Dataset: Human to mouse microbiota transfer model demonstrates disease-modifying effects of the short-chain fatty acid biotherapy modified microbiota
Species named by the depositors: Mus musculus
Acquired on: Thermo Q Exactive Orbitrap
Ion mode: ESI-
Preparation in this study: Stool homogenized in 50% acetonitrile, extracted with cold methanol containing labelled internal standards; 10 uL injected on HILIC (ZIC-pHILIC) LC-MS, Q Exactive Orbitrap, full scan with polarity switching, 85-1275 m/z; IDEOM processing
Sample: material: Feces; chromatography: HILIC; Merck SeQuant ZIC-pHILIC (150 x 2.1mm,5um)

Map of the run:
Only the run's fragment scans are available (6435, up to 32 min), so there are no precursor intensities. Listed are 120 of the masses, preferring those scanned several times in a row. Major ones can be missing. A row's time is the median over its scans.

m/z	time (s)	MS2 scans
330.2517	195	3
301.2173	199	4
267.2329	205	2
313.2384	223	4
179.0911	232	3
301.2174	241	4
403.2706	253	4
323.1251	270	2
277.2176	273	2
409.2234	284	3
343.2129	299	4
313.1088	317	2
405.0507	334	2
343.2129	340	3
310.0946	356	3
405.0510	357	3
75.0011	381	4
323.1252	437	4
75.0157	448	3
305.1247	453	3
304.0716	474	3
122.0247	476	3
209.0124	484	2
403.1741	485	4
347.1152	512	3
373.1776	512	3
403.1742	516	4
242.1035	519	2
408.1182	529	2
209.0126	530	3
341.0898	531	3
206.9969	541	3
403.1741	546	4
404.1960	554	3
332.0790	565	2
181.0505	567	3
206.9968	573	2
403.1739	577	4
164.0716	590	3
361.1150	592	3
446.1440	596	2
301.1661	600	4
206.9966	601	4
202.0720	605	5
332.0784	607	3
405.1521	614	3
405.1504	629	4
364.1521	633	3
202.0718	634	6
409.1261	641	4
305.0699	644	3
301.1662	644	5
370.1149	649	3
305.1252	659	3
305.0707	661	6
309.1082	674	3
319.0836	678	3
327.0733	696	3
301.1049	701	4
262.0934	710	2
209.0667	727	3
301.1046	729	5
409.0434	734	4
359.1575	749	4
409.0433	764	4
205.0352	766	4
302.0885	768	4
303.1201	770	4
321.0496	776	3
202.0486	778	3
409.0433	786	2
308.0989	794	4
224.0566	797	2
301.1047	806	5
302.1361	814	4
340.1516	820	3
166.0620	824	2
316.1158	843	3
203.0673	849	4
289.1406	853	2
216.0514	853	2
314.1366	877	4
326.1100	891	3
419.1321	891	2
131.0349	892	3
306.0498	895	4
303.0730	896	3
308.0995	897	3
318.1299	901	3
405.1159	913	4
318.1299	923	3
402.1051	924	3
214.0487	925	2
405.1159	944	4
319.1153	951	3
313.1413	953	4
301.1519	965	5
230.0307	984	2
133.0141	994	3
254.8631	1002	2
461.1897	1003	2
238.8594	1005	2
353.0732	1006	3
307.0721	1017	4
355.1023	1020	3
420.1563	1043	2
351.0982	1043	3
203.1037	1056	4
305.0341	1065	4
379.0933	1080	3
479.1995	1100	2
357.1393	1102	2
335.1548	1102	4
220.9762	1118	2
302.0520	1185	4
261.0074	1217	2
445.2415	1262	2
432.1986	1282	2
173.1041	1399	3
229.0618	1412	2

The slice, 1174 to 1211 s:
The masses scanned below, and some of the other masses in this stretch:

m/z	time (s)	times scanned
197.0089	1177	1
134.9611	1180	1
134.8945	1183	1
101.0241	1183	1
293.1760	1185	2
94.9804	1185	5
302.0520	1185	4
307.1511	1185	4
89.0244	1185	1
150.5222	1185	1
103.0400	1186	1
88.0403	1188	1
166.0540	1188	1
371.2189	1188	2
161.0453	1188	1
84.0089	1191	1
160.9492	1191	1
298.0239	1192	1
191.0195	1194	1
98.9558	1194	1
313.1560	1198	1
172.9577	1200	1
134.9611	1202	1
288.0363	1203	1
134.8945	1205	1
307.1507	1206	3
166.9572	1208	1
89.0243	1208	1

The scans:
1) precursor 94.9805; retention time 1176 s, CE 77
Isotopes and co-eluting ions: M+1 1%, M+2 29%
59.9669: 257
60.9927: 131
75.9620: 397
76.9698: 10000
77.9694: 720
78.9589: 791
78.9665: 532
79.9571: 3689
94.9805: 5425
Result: Reads as inorganic or metal-containing ion. Confidence 0.80.

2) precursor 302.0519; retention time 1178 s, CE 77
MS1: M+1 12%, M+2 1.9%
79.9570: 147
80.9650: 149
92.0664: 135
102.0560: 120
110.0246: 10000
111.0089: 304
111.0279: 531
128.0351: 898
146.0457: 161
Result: C11H12NO9-; most likely C11H13NO9 as [M-H]-. No structure assigned. Confidence 0.95. Likely class: Carboxylic acids and derivatives.
Fragment ions:
  110.0246 = C5H4NO2-
  128.0351 = C5H6NO3-
Structure candidates for C11H13NO9 [M-H]-, most likely first:
  O=C(O)CCC(C(=O)O)N1C(=O)CC(O)(CC(=O)O)C1=O 0.12
  O=C(O)C=C(CC(=O)NC(CCC(=O)O)C(=O)O)C(=O)O (in silico) 0.11
  other 0.77

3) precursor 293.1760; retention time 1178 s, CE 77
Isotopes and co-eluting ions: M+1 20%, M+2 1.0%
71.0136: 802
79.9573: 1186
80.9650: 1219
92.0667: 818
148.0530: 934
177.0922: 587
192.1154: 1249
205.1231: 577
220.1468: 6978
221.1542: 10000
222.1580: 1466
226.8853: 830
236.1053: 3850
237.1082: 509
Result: C17H25O4-; most likely C17H26O4 as [M-H]-. No structure assigned. Confidence 0.94.
Fragment ions:
  71.0136 = C3H3O2-
  177.0922 = C11H13O2-
  192.1154 = C12H16O2-•
  205.1231 = C13H17O2- (loss of C4H8O2)
  220.1468 = C14H20O2-•
  221.1542 = C14H21O2- (loss of C3H4O2)
  236.1053 = C13H16O4-•
Structure candidates for C17H26O4 [M-H]-, most likely first:
  CC(C)(C)C1=CC(O)(CCC(=O)O)C=C(C(C)(C)C)C1=O 0.33
  2-(3,5-ditert-butyl-4-hydroxyphenoxy)propanoic acid, CC(Oc1cc(C(C)(C)C)c(O)c(C(C)(C)C)c1)C(=O)O 0.10
  other 0.57

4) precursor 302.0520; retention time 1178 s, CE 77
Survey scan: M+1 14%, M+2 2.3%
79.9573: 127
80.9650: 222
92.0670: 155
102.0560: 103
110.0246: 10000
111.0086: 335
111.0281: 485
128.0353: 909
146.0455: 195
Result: C11H12NO9-; most likely C11H13NO9 as [M-H]-. No structure assigned. Confidence 0.95. Likely class: Carboxylic acids and derivatives.
Fragment ions:
  110.0246 = C5H4NO2-
  128.0353 = C5H6NO3-
Structure candidates for C11H13NO9 [M-H]-, most likely first:
  O=C(O)CCC(C(=O)O)N1C(=O)CC(O)(CC(=O)O)C1=O 0.12
  O=C(O)C=C(CC(=O)NC(CCC(=O)O)C(=O)O)C(=O)O (in silico) 0.11
  other 0.77

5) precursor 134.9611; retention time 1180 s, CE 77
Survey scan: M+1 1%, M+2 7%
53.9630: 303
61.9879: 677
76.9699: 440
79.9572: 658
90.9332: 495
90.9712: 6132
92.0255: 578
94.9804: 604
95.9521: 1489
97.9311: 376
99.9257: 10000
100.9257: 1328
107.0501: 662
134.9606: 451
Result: Reads as inorganic or metal-containing ion. Confidence 0.80.

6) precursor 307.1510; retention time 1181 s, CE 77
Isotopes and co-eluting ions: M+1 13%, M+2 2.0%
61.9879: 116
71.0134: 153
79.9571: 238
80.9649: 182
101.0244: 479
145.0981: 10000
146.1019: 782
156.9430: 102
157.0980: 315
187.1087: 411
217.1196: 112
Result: The ion is C12H23N2O7-. Confidence 1.00. Likely class: Carboxylic acids and derivatives.
Fragment ions:
  101.0244 = C4H5O3-
  145.0981 = C6H13N2O2-
  187.1087 = C8H15N2O3-

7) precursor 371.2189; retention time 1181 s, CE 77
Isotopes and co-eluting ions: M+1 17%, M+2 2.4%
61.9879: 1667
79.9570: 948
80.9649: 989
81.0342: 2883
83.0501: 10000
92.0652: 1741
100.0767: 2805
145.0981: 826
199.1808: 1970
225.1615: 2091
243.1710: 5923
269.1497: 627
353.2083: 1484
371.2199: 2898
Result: The ion is C18H31N2O6-. Confidence 1.00.
Fragment ions:
  81.0342 = C5H5O-
  83.0501 = C5H7O-
  100.0767 = C5H10NO-
  145.0981 = C6H13N2O2-
  199.1808 = C11H23N2O-
  243.1710 = C12H23N2O3-
  269.1497 = C13H21N2O4-
  353.2083 = C18H29N2O5- (loss of H2O)
  371.2199 = C18H31N2O6- (precursor)

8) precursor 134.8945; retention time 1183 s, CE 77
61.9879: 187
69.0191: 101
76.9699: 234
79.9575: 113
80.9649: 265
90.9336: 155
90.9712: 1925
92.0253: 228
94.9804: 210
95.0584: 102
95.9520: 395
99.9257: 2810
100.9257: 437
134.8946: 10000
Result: Reads as inorganic or metal-containing ion. Confidence 0.80. The spectrum may be mixed.

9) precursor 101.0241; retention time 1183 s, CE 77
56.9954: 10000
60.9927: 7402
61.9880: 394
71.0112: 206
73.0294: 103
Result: Tentative composition C4H5O3-. The call may need more than this one scan. Some main peaks are unassigned, so the spectrum may be mixed. The spectrum may be mixed.

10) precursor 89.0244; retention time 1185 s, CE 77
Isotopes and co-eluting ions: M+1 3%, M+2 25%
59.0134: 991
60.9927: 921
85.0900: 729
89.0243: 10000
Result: C3H5O3-; most likely C3H6O3 as [M-H]-. No structure assigned. Confidence 0.87.
Fragment ions:
  59.0134 = C2H3O2- (loss of CH2O)
  60.9927 = CHO3- (loss of C2H4)
  89.0243 = C3H5O3- (precursor)
Structure candidates for C3H6O3 [M-H]-, most likely first:
  oxetane-2,2-diol, OC1(O)CCO1 0.22
  2-(hydroxymethyl)oxiran-2-ol, OCC1(O)CO1 0.11
  Methoxyacetic acid, COCC(=O)O 0.10
  other 0.57

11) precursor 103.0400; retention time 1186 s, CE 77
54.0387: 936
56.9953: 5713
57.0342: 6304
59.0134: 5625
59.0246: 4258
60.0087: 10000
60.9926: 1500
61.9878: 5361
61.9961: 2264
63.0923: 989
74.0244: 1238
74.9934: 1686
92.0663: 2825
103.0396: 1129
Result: The ion is C4H7O3-. Some main peaks are unassigned, so the spectrum may be mixed. The spectrum may be mixed.

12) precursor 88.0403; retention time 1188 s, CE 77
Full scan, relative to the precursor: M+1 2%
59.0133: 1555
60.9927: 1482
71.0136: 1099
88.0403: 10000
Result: C3H6NO2-; most likely C3H7NO2 as [M-H]-. No structure assigned. Confidence 0.96.
Fragment ions:
  59.0133 = C2H3O2- (loss of CH3N)
  71.0136 = C3H3O2- (loss of NH3)
  88.0403 = C3H6NO2- (precursor)
Structure candidates for C3H7NO2 [M-H]-, most likely first:
  Alanine, CC(N)C(=O)O 0.16
  other 0.84

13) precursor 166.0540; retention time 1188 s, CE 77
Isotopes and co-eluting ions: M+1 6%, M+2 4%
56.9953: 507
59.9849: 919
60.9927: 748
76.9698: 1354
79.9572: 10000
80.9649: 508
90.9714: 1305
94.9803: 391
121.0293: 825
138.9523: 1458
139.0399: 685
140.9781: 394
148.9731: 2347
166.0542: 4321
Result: C5H12NO3S-; most likely C5H13NO3S as [M-H]-. No structure assigned. Confidence 0.84. Likely class: Organic sulfonic acids and derivatives.
Fragment ions:
  60.9927 = CHO3-
  76.9698 = CHO2S- (loss of C4H11NO)
  80.9649 = HO3S- (loss of C5H11N)
  166.0542 = C5H12NO3S- (precursor)
Structure candidates for C5H13NO3S [M-H]-, most likely first:
  2-(propylamino)ethanesulfonic acid, CCCNCCS(=O)(=O)O 0.08
  2-(propan-2-ylamino)ethanesulfonic acid, CC(C)NCCS(=O)(=O)O 0.04
  other 0.88

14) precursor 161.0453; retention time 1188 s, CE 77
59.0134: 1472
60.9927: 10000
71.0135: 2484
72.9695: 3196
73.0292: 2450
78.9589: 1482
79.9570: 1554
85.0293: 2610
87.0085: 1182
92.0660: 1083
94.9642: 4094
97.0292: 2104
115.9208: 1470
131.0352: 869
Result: The ion is C6H9O5-. Confidence 1.00.
Fragment ions:
  59.0134 = C2H3O2-
  60.9927 = CHO3-
  71.0135 = C3H3O2- (loss of C3H6O3)
  73.0292 = C3H5O2- (loss of C3H4O3)
  85.0293 = C4H5O2- (loss of C2H4O3)
  87.0085 = C3H3O3- (loss of C3H6O2)
  97.0292 = C5H5O2- (loss of CH2O2 + H2O)
  131.0352 = C5H7O4- (loss of CH2O)

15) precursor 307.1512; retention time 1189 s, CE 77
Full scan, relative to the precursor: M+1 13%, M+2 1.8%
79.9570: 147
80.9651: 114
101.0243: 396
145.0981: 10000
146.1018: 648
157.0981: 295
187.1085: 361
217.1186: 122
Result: The ion is C12H23N2O7-. Confidence 1.00.
Fragment ions:
  145.0981 = C6H13N2O2-

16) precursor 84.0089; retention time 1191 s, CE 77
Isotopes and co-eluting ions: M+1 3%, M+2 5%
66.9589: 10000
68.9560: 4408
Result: Tentative composition C3H2NO2-.

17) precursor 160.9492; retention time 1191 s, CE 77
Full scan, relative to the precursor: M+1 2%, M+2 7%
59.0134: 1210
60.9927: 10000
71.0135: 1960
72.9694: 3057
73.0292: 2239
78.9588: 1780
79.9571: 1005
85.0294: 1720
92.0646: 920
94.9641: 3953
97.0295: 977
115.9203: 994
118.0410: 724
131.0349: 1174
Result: No annotation.

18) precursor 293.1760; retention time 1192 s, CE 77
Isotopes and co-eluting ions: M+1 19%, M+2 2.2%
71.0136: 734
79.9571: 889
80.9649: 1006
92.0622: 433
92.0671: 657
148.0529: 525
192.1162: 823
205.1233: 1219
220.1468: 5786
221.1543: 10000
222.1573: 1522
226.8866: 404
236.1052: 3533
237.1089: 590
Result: C17H25O4-; most likely C17H26O4 as [M-H]-. No structure assigned. Confidence 0.94.
Fragment ions:
  71.0136 = C3H3O2-
  205.1233 = C13H17O2- (loss of C4H8O2)
  220.1468 = C14H20O2-•
  221.1543 = C14H21O2- (loss of C3H4O2)
  236.1052 = C13H16O4-•
Structure candidates for C17H26O4 [M-H]-, most likely first:
  CC(C)(C)C1=CC(O)(CCC(=O)O)C=C(C(C)(C)C)C1=O 0.33
  2-(3,5-ditert-butyl-4-hydroxyphenoxy)propanoic acid, CC(Oc1cc(C(C)(C)C)c(O)c(C(C)(C)C)c1)C(=O)O 0.10
  other 0.57

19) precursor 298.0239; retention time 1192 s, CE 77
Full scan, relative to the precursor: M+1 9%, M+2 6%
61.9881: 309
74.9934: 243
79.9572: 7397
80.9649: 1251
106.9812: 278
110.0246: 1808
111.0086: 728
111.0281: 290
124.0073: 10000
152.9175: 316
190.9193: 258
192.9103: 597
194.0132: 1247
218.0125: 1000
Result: C8H12NO9S-; most likely C8H13NO9S as [M-H]-. No structure assigned. Confidence 0.99.
Fragment ions:
  80.9649 = HO3S-
  110.0246 = C5H4NO2-
  111.0086 = C5H3O3-
  124.0073 = C2H6NO3S-
  194.0132 = C5H8NO5S-
  218.0125 = C7H8NO5S- (loss of CH4O4)
Structure candidates for C8H13NO9S [M-H]-, most likely first:
  O=C(O)CC(O)(CC(=O)NCCS(=O)(=O)O)C(=O)O (in silico) 0.09
  O=C(O)CC(O)(CC(=O)O)C(=O)NCCS(=O)(=O)O (in silico) 0.05
  other 0.86

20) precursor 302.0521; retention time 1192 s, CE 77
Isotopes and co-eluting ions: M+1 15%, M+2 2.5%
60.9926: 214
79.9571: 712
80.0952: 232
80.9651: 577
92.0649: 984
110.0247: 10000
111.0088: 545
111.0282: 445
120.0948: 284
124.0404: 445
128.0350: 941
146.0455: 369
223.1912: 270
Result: C11H12NO9-; most likely C11H13NO9 as [M-H]-. No structure assigned. Confidence 0.93. Likely class: Carboxylic acids and derivatives.
Fragment ions:
  110.0247 = C5H4NO2-
  111.0088 = C5H3O3-
  124.0404 = C6H6NO2-
  128.0350 = C5H6NO3-
Structure candidates for C11H13NO9 [M-H]-, most likely first:
  O=C(O)CCC(C(=O)O)N1C(=O)CC(O)(CC(=O)O)C1=O 0.12
  O=C(O)C=C(CC(=O)NC(CCC(=O)O)C(=O)O)C(=O)O (in silico) 0.11
  other 0.77

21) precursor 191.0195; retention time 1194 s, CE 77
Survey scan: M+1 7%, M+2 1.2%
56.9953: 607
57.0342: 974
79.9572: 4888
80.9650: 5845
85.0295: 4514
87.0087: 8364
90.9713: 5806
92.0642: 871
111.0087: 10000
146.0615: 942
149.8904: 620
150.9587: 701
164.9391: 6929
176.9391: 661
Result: Best structure, with high confidence: Citric acid, O=C(O)CC(O)(CC(=O)O)C(=O)O (C6H8O7, [M-H]-).

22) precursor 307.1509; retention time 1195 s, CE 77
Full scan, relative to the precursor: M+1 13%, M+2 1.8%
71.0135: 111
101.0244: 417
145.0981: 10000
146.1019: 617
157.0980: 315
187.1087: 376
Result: The ion is C12H23N2O7-. Confidence 1.00.
Fragment ions:
  101.0244 = C4H5O3-
  145.0981 = C6H13N2O2-

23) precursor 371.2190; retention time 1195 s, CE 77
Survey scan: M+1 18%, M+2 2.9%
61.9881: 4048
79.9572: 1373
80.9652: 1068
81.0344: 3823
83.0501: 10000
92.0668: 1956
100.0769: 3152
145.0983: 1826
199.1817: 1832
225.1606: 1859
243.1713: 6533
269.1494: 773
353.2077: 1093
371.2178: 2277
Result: The ion is C18H31N2O6-. Confidence 1.00.
Fragment ions:
  81.0344 = C5H5O-
  83.0501 = C5H7O-
  100.0769 = C5H10NO-
  145.0983 = C6H13N2O2-
  199.1817 = C11H23N2O-
  225.1606 = C12H21N2O2-
  243.1713 = C12H23N2O3-
  269.1494 = C13H21N2O4-
  353.2077 = C18H29N2O5- (loss of H2O)
  371.2178 = C18H31N2O6- (precursor)

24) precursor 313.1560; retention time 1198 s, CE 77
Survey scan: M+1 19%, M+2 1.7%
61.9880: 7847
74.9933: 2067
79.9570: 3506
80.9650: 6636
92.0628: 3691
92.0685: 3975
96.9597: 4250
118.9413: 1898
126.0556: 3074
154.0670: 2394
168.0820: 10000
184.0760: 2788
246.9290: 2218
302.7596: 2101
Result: Tentative composition C18H21N2O3-.

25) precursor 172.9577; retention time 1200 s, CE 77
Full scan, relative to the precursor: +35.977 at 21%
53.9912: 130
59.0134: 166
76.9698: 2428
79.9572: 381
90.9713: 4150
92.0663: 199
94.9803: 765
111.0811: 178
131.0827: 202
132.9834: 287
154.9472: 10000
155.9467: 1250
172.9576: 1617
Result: Reads as inorganic or metal-containing ion. Confidence 0.80.

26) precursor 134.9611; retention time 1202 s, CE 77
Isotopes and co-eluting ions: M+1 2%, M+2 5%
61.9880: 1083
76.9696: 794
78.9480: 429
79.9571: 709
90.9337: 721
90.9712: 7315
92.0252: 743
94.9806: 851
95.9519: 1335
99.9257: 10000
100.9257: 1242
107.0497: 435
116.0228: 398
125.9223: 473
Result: Reads as inorganic or metal-containing ion. Confidence 0.80.

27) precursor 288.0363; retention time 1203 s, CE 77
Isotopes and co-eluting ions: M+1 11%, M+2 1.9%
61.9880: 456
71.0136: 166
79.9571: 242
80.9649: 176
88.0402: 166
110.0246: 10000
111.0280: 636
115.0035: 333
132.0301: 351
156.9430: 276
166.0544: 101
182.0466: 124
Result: C10H10NO9-; most likely C10H11NO9 as [M-H]-. No structure assigned. Confidence 0.97. Likely class: Carboxylic acids and derivatives.
Fragment ions:
  110.0246 = C5H4NO2-
Structure candidates for C10H11NO9 [M-H]-, most likely first:
  O=C(O)CC(C(=O)O)N1C(=O)CC(O)(CC(=O)O)C1=O 0.08
  O=C(O)C=C(CC(=O)NC(CC(=O)O)C(=O)O)C(=O)O (in silico) 0.04
  O=C(O)C=C(CC(=O)O)C(=O)NC(CC(=O)O)C(=O)O (in silico) 0.03
  other 0.85

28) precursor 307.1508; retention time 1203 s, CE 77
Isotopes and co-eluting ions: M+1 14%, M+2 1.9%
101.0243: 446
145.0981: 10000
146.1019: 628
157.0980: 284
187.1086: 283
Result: The ion is C12H23N2O7-. Confidence 1.00. Likely class: Carboxylic acids and derivatives.
Fragment ions:
  101.0243 = C4H5O3-
  145.0981 = C6H13N2O2-

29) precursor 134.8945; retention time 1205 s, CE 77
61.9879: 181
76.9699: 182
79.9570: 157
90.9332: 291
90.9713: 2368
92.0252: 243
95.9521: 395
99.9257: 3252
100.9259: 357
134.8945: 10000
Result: Reads as inorganic or metal-containing ion. Confidence 0.80. The spectrum may be mixed.

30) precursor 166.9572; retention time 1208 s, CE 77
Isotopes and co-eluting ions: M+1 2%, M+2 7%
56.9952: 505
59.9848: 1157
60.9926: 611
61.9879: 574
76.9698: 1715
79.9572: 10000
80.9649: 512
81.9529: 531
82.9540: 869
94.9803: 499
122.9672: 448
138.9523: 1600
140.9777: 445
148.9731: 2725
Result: Reads as inorganic or metal-containing ion. Confidence 0.80.

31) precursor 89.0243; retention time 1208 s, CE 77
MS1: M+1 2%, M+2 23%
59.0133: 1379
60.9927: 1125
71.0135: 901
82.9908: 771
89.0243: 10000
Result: Tentatively Glyceraldehyde, O=CC(O)CO or a related isomer (C3H6O3, [M-H]-). Confidence 0.53.
Fragment ions:
  59.0133 = C2H3O2- (loss of CH2O)
  60.9927 = CHO3- (loss of C2H4)
  71.0135 = C3H3O2- (loss of H2O)
  89.0243 = C3H5O3- (precursor)
Structure candidates for C3H6O3 [M-H]-, most likely first:
  Glyceraldehyde, O=CC(O)CO 0.43
  2-hydroperoxy-3-methyloxirane, CC1OC1OO 0.06
  2-hydroperoxypropanal, CC(C=O)OO 0.06
  other 0.45

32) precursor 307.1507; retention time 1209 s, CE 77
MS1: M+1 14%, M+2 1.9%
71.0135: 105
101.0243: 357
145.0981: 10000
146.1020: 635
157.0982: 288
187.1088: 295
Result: The ion is C12H23N2O7-. Confidence 1.00. Likely class: Carboxylic acids and derivatives.
Fragment ions:
  145.0981 = C6H13N2O2-

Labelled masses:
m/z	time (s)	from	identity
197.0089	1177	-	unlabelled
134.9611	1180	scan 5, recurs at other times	probably an inorganic or metal-containing ion (perhaps background, or a peak's tail)
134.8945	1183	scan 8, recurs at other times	probably an inorganic or metal-containing ion (perhaps background, or a peak's tail)
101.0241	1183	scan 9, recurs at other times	tentatively C4H5O3- (the spectrum may be mixed) (perhaps background, or a peak's tail)
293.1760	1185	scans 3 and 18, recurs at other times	probably C17H26O4 [M-H]- (perhaps background, or a peak's tail)
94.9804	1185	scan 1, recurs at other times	probably an inorganic or metal-containing ion (perhaps background, or a peak's tail)
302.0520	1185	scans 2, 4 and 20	probably C11H13NO9 [M-H]-
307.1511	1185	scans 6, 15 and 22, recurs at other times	C12H23N2O7- (perhaps background, or a peak's tail)
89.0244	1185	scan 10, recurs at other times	probably C3H6O3 [M-H]- (perhaps background, or a peak's tail)
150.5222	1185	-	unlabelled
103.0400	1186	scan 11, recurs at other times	probably C4H7O3- (the spectrum may be mixed) (perhaps background, or a peak's tail)
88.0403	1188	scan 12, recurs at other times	probably C3H7NO2 [M-H]- (perhaps background, or a peak's tail)
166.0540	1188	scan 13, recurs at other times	probably C5H13NO3S [M-H]- (perhaps background, or a peak's tail)
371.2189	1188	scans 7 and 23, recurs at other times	C18H31N2O6- (perhaps background, or a peak's tail)
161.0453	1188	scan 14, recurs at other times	C6H9O5- (perhaps background, or a peak's tail)
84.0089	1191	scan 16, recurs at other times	tentatively C3H2NO2- (perhaps background, or a peak's tail)
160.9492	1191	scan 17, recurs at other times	unlabelled (perhaps background, or a peak's tail)
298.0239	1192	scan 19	probably C8H13NO9S [M-H]-
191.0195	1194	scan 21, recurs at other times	likely Citric acid, C6H8O7 [M-H]- (perhaps background, or a peak's tail)
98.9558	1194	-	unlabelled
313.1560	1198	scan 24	tentatively C18H21N2O3-
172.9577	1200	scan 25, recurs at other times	probably an inorganic or metal-containing ion (perhaps background, or a peak's tail)
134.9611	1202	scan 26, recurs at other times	probably an inorganic or metal-containing ion (perhaps background, or a peak's tail)
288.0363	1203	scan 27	probably C10H11NO9 [M-H]-
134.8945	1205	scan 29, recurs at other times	probably an inorganic or metal-containing ion (perhaps background, or a peak's tail)
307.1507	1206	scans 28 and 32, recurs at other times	C12H23N2O7- (perhaps background, or a peak's tail)
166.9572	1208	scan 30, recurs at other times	probably an inorganic or metal-containing ion (perhaps background, or a peak's tail)
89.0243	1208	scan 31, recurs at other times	tentatively Glyceraldehyde or an isomer, C3H6O3 [M-H]- (perhaps background, or a peak's tail)